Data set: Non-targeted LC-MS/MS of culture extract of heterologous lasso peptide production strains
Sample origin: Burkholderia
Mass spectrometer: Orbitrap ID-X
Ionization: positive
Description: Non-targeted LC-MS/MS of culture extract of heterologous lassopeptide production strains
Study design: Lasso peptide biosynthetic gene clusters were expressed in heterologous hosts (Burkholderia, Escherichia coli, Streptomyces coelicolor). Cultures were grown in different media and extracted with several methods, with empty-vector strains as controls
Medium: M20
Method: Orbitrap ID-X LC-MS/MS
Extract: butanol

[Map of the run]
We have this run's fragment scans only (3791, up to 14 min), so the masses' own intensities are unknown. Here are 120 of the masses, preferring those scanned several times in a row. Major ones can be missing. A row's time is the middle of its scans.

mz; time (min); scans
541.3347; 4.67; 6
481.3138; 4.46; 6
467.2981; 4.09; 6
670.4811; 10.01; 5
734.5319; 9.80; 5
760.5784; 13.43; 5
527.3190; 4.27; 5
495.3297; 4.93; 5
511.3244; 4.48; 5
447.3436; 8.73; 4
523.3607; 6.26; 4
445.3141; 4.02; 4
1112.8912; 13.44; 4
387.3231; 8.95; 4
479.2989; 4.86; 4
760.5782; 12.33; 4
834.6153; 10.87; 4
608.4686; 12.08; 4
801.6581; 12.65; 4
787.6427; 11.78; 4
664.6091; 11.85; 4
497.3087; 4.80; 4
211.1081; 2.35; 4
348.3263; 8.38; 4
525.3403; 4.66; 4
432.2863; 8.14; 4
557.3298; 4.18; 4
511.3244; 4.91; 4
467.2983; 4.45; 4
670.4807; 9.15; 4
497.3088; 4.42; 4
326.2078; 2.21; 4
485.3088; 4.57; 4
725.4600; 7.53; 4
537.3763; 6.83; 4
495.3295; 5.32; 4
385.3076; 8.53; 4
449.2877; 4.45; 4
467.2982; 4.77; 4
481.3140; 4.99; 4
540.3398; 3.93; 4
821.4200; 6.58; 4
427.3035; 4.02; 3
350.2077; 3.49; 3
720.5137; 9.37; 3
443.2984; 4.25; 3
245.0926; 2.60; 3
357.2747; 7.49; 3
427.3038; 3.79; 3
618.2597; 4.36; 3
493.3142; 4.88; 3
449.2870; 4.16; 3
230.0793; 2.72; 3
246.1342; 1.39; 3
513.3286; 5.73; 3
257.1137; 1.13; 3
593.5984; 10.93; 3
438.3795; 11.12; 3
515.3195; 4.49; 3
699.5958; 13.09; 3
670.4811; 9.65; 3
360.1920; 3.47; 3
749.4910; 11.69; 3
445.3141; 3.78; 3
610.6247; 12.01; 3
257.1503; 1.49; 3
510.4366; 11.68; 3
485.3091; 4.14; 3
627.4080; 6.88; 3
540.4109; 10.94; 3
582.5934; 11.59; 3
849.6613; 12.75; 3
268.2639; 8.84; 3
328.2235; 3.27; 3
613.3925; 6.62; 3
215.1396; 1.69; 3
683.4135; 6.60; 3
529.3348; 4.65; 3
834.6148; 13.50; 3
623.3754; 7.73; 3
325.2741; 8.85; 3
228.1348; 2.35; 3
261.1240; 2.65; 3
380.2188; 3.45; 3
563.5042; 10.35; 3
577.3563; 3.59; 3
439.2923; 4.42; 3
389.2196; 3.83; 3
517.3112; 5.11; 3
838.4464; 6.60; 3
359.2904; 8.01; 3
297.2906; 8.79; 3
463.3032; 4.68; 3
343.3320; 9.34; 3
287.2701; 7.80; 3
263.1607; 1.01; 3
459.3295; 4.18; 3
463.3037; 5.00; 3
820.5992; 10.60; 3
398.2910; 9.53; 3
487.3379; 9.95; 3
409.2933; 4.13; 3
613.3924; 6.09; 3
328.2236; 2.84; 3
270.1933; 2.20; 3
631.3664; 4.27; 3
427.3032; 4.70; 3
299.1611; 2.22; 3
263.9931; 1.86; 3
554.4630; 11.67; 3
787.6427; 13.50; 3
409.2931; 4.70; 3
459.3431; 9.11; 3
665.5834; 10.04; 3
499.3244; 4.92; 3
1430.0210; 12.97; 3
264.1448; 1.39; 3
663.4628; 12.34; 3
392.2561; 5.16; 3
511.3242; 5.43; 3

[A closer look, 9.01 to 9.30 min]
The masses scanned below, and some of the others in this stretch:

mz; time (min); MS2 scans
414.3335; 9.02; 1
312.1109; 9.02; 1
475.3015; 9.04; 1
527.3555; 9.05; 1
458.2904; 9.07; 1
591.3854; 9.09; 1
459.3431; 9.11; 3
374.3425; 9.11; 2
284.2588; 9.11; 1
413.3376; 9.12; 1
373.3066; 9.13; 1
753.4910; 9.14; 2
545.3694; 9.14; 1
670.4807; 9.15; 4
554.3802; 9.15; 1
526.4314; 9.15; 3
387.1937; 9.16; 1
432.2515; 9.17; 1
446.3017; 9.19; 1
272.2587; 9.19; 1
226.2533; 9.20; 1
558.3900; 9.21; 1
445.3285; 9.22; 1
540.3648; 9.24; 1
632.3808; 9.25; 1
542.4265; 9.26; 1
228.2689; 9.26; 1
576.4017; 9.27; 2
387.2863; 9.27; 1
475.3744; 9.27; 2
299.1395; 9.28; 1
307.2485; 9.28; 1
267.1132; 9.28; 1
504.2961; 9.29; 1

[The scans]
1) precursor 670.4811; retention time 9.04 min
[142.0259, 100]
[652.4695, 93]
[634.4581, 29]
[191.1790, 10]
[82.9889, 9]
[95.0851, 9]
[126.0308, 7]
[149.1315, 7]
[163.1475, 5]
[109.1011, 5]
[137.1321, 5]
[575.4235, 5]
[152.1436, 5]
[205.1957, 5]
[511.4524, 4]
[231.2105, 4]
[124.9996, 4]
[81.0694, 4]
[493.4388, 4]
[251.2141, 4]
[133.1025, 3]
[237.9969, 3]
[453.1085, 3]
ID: C37H69NO7P+ fits the precursor's mass; [M+H]+ of C37H68NO7P. Structure not assigned.
Peak assignments: 652.4695 C37H67NO6P+ (loss of H2O) | 634.4581 C37H65NO5P+ (loss of 2 H2O) | 575.4235 C35H60O4P+ | 511.4524 C35H59O2+ | 231.2105 C17H27+ | 205.1957 C15H25+ | 191.1790 C14H23+ | 163.1475 C12H19+ | 152.1436 C10H18N+ | 149.1315 C11H17+ | 142.0259 C2H9NO4P+ | 137.1321 C10H17+ | 126.0308 C2H9NO3P+ | 109.1011 C8H13+ | 95.0851 C7H11+ | 82.9889 H4O3P+

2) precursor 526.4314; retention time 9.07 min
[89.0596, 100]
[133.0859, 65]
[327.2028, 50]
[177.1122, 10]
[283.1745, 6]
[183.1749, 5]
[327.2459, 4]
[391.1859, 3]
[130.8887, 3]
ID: C27H60NO8+; most likely C27H56O8 as [M+NH4]+. No structure assigned. Estimated probability 0.98. Likely class: Organooxygen compounds.
Peak assignments: 327.2028 C14H31O8+ (loss of C13H29N) | 283.1745 C12H27O7+ | 183.1749 C12H23O+
Chance of each structure for C27H56O8 [M+NH4]+: CCCCCCCCCCCCCOCCOCCOCCOCCOCCOCCOCCO 0.19 | CCCCCCCCCCCC(C)OCCOCCOCCOCCOCCOCCOCCO (in silico) 0.10 | other 0.71

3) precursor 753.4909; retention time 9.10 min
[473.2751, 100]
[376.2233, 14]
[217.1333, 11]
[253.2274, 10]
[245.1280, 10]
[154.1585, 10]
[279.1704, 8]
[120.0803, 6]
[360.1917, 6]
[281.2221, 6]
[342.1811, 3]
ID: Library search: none. Formula candidates: C40H69N2O11+, score 0.20. Fragments with one fitting formula: 154.1585 C10H20N+, 120.0803 C8H10N+.

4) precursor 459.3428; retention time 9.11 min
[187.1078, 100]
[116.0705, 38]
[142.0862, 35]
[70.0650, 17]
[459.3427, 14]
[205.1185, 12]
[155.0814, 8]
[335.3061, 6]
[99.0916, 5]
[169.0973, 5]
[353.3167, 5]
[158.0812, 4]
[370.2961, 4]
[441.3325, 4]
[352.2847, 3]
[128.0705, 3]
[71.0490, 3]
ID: C24H47N2O6+; most likely C24H46N2O6 as [M+H]+. No structure assigned. Estimated probability 0.99. Likely class: Carboxylic acids and derivatives.
Peak assignments: 459.3427 C24H47N2O6+ (precursor) | 353.3167 C21H41N2O2+ (loss of C3H6O4) | 335.3061 C21H39N2O+ (loss of C3H8O5) | 205.1185 C8H17N2O4+ | 187.1078 C8H15N2O3+ | 169.0973 C8H13N2O2+ | 158.0812 C7H12NO3+ | 155.0814 C7H11N2O2+ | 142.0862 C7H12NO2+ | 116.0705 C5H10NO2+ | 99.0916 C5H11N2+ | 70.0650 C4H8N+

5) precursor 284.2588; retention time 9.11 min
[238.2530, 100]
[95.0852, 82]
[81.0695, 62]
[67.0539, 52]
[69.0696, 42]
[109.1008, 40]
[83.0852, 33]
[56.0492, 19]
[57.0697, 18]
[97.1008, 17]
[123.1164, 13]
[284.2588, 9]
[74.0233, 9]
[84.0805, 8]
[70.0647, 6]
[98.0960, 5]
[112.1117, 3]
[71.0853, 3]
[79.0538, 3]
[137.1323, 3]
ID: C17H34NO2+; most likely C17H33NO2 as [M+H]+. No structure assigned. Estimated probability 0.91.
Peak assignments: 284.2588 C17H34NO2+ (precursor) | 238.2530 C16H32N+ (loss of CH2O2) | 123.1164 C9H15+ (loss of C8H19NO2) | 109.1008 C8H13+ (loss of C9H21NO2) | 98.0960 C6H12N+ (loss of C11H22O2) | 97.1008 C7H13+ (loss of C10H21NO2) | 95.0852 C7H11+ (loss of C10H23NO2) | 84.0805 C5H10N+ | 83.0852 C6H11+ | 81.0695 C6H9+ | 74.0233 C2H4NO2+ | 70.0647 C4H8N+ | 69.0696 C5H9+ | 67.0539 C5H7+ | 57.0697 C4H9+ | 56.0492 C3H6N+
Chance of each structure for C17H33NO2 [M+H]+: CCCCCCCCCCCC1CCCC(C(=O)O)N1 (in silico) 0.09 | CCCCCCC=CCCCCCCCC(N)C(=O)O (in silico) 0.08 | 5-dodecylpyrrolidine-2-carboxylic acid, CCCCCCCCCCCCC1CCC(C(=O)O)N1 0.08 | other 0.75

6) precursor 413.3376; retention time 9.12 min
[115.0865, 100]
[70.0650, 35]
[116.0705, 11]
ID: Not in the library, but it fragments like FA 16:1 amide of ornithine offset by +44.0262 = +C2H4O. Ion C23H45N2O4+, neutral C23H44N2O4.
Peak assignments: 116.0705 C5H10NO2+ | 115.0865 C5H11N2O+ | 70.0650 C4H8N+

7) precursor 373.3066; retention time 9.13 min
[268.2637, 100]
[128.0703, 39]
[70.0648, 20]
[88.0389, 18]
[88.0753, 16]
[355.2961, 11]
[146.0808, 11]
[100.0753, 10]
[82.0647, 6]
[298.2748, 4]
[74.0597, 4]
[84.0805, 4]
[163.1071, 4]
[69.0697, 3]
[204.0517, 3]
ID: C20H41N2O4+; most likely C20H40N2O4 as [M+H]+. No structure assigned. Estimated probability 0.99.
Peak assignments: 355.2961 C20H39N2O3+ (loss of H2O) | 298.2748 C18H36NO2+ (loss of C2H5NO2) | 268.2637 C17H34NO+ (loss of C3H7NO3) | 146.0808 C6H12NO3+ | 128.0703 C6H10NO2+ | 100.0753 C5H10NO+ | 88.0753 C4H10NO+ | 88.0389 C3H6NO2+ | 82.0647 C5H8N+ | 70.0648 C4H8N+

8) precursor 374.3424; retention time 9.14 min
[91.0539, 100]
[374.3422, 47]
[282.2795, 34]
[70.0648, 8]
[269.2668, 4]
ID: Composition C25H44NO+; not identified further. Estimated probability 1.00.
Peak assignments: 374.3422 C25H44NO+ (precursor) | 282.2795 C18H36NO+ (loss of C7H8) | 91.0539 C7H7+ | 70.0648 C4H8N+
Chance of each structure: CC(=O)CCCCCCCCCCCCCC[N+](C)(C)Cc1ccccc1 as [M]+ (in silico) 0.11 | benzyl-hexadecanoyl-dimethylazanium, CCCCCCCCCCCCCCCC(=O)[N+](C)(C)Cc1ccccc1 as [M]+ 0.08 | n-benzyloctadecanamide, CCCCCCCCCCCCCCCCCC(=O)NCc1ccccc1 as [M+H]+ 0.03 | other 0.78

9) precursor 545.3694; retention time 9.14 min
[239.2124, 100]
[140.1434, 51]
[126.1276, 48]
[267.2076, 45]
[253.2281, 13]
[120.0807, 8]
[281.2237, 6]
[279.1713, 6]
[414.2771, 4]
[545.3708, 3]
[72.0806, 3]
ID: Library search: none. No confident formula. Fragments with one fitting formula: 140.1434 C9H18N+, 126.1276 C8H16N+, 120.0807 C8H10N+.

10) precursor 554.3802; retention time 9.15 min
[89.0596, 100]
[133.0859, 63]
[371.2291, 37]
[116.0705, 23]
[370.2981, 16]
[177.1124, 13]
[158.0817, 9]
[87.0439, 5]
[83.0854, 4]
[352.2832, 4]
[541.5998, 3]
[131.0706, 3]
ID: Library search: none. Formula candidates: C29H52N3O7+, score 0.31. Fragments with one fitting formula: 158.0817 C7H12NO3+, 133.0859 C6H13O3+, 116.0705 C5H10NO2+, 89.0596 C4H9O2+. Often a marker: 133.0859 (polyethylene glycol unit), 89.0596 (polyethylene glycol unit); isomers are possible.

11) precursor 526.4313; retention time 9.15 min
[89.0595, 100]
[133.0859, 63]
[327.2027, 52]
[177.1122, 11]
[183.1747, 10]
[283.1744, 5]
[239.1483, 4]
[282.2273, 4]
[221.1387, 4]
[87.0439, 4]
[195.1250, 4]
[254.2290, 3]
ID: C27H60NO8+; most likely C27H56O8 as [M+NH4]+. No structure assigned. Estimated probability 0.98. Likely class: Organooxygen compounds.
Peak assignments: 327.2027 C14H31O8+ (loss of C13H29N) | 283.1744 C12H27O7+ | 239.1483 C10H23O6+ | 183.1747 C12H23O+
Chance of each structure for C27H56O8 [M+NH4]+: CCCCCCCCCCCCCOCCOCCOCCOCCOCCOCCOCCO 0.19 | CCCCCCCCCCCC(C)OCCOCCOCCOCCOCCOCCOCCO (in silico) 0.10 | other 0.71

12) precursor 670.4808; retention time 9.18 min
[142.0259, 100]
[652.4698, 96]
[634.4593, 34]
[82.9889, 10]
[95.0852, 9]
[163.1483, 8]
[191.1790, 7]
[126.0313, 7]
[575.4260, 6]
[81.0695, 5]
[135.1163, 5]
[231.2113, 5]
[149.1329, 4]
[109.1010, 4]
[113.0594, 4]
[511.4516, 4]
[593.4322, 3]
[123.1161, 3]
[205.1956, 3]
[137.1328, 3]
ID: C37H69NO7P+ fits the precursor's mass; [M+H]+ of C37H68NO7P. Structure not assigned.
Peak assignments: 652.4698 C37H67NO6P+ (loss of H2O) | 634.4593 C37H65NO5P+ (loss of 2 H2O) | 231.2113 C17H27+ | 191.1790 C14H23+ | 163.1483 C12H19+ | 149.1329 C11H17+ | 142.0259 C2H9NO4P+ | 135.1163 C10H15+ | 126.0313 C2H9NO3P+ | 109.1010 C8H13+ | 95.0852 C7H11+ | 82.9889 H4O3P+ | 81.0695 C6H9+

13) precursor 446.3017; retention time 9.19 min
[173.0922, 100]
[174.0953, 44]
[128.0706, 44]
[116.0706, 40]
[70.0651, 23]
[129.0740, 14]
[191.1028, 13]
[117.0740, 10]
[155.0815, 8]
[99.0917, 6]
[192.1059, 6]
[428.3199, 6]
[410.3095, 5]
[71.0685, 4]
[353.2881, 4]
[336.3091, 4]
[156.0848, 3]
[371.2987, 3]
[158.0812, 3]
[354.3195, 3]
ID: Tentative composition C25H40N3O4+. Estimated probability 0.58.
Peak assignments: 191.1028 C7H15N2O4+ | 173.0922 C7H13N2O3+ | 155.0815 C7H11N2O2+ | 128.0706 C6H10NO2+ | 116.0706 C5H10NO2+ | 99.0917 C5H11N2+ | 70.0651 C4H8N+

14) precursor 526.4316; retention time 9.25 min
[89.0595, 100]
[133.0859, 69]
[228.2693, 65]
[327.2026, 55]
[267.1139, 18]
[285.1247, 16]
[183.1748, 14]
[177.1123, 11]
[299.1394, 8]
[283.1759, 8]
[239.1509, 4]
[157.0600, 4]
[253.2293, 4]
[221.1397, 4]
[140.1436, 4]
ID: Composition C27H60NO8+; not identified further. Estimated probability 0.99. Likely class: Organooxygen compounds.
Peak assignments: 327.2026 C14H31O8+ (loss of C13H29N) | 283.1759 C12H27O7+ | 228.2693 C15H34N+ | 183.1748 C12H23O+

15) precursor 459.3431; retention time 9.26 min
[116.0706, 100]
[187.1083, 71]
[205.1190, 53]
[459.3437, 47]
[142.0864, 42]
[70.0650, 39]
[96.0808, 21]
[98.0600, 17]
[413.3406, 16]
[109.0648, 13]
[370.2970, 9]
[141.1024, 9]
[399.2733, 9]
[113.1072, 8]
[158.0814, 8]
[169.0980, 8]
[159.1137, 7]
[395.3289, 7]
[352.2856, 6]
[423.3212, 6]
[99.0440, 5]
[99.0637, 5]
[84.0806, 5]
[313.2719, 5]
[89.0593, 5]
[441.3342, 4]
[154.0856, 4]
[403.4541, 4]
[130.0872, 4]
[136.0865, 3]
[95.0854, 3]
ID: C24H47N2O6+; most likely C24H46N2O6 as [M+H]+. No structure assigned. Estimated probability 0.96. Likely class: Carboxylic acids and derivatives.
Peak assignments: 459.3437 C24H47N2O6+ (precursor) | 441.3342 C24H45N2O5+ (loss of H2O) | 423.3212 C24H43N2O4+ (loss of 2 H2O) | 399.2733 C22H39O6+ (loss of C2H8N2) | 352.2856 C21H38NO3+ (loss of C3H9NO3) | 205.1190 C8H17N2O4+ | 187.1083 C8H15N2O3+ | 169.0980 C8H13N2O2+ | 159.1137 C7H15N2O2+ | 158.0814 C7H12NO3+ | 142.0864 C7H12NO2+ | 141.1024 C7H13N2O+ | 116.0706 C5H10NO2+ | 113.1072 C6H13N2+ | 109.0648 C7H9O+ | 99.0440 C5H7O2+ | 98.0600 C5H8NO+ | 96.0808 C6H10N+ | 84.0806 C5H10N+ | 70.0650 C4H8N+

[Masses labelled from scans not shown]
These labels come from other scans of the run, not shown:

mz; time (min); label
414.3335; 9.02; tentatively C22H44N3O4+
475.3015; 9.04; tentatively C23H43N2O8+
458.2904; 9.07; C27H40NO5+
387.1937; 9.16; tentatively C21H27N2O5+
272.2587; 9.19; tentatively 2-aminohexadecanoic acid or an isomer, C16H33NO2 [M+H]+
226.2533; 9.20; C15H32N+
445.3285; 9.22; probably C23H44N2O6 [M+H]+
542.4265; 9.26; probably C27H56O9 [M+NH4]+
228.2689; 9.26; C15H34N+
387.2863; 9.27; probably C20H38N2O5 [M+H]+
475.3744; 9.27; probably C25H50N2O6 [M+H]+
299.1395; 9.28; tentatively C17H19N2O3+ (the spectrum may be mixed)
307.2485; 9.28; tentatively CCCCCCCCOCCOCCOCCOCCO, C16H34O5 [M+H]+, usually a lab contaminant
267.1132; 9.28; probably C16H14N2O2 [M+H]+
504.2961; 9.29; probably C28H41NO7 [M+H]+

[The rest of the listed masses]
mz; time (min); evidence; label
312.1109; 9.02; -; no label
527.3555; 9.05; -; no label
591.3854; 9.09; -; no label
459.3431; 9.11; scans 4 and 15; probably C24H46N2O6 [M+H]+
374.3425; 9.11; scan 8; C25H44NO+
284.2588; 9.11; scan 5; probably C17H33NO2 [M+H]+
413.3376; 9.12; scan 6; C23H45N2O4+
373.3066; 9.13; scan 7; probably C20H40N2O4 [M+H]+
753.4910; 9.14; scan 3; no label
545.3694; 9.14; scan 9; no label
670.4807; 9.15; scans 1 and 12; probably C37H68NO7P [M+H]+
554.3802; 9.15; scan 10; no label
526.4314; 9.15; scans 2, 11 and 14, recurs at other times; probably C27H56O8 [M+NH4]+ (perhaps background, or a peak's tail)
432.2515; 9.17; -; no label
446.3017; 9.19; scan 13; tentatively C25H40N3O4+
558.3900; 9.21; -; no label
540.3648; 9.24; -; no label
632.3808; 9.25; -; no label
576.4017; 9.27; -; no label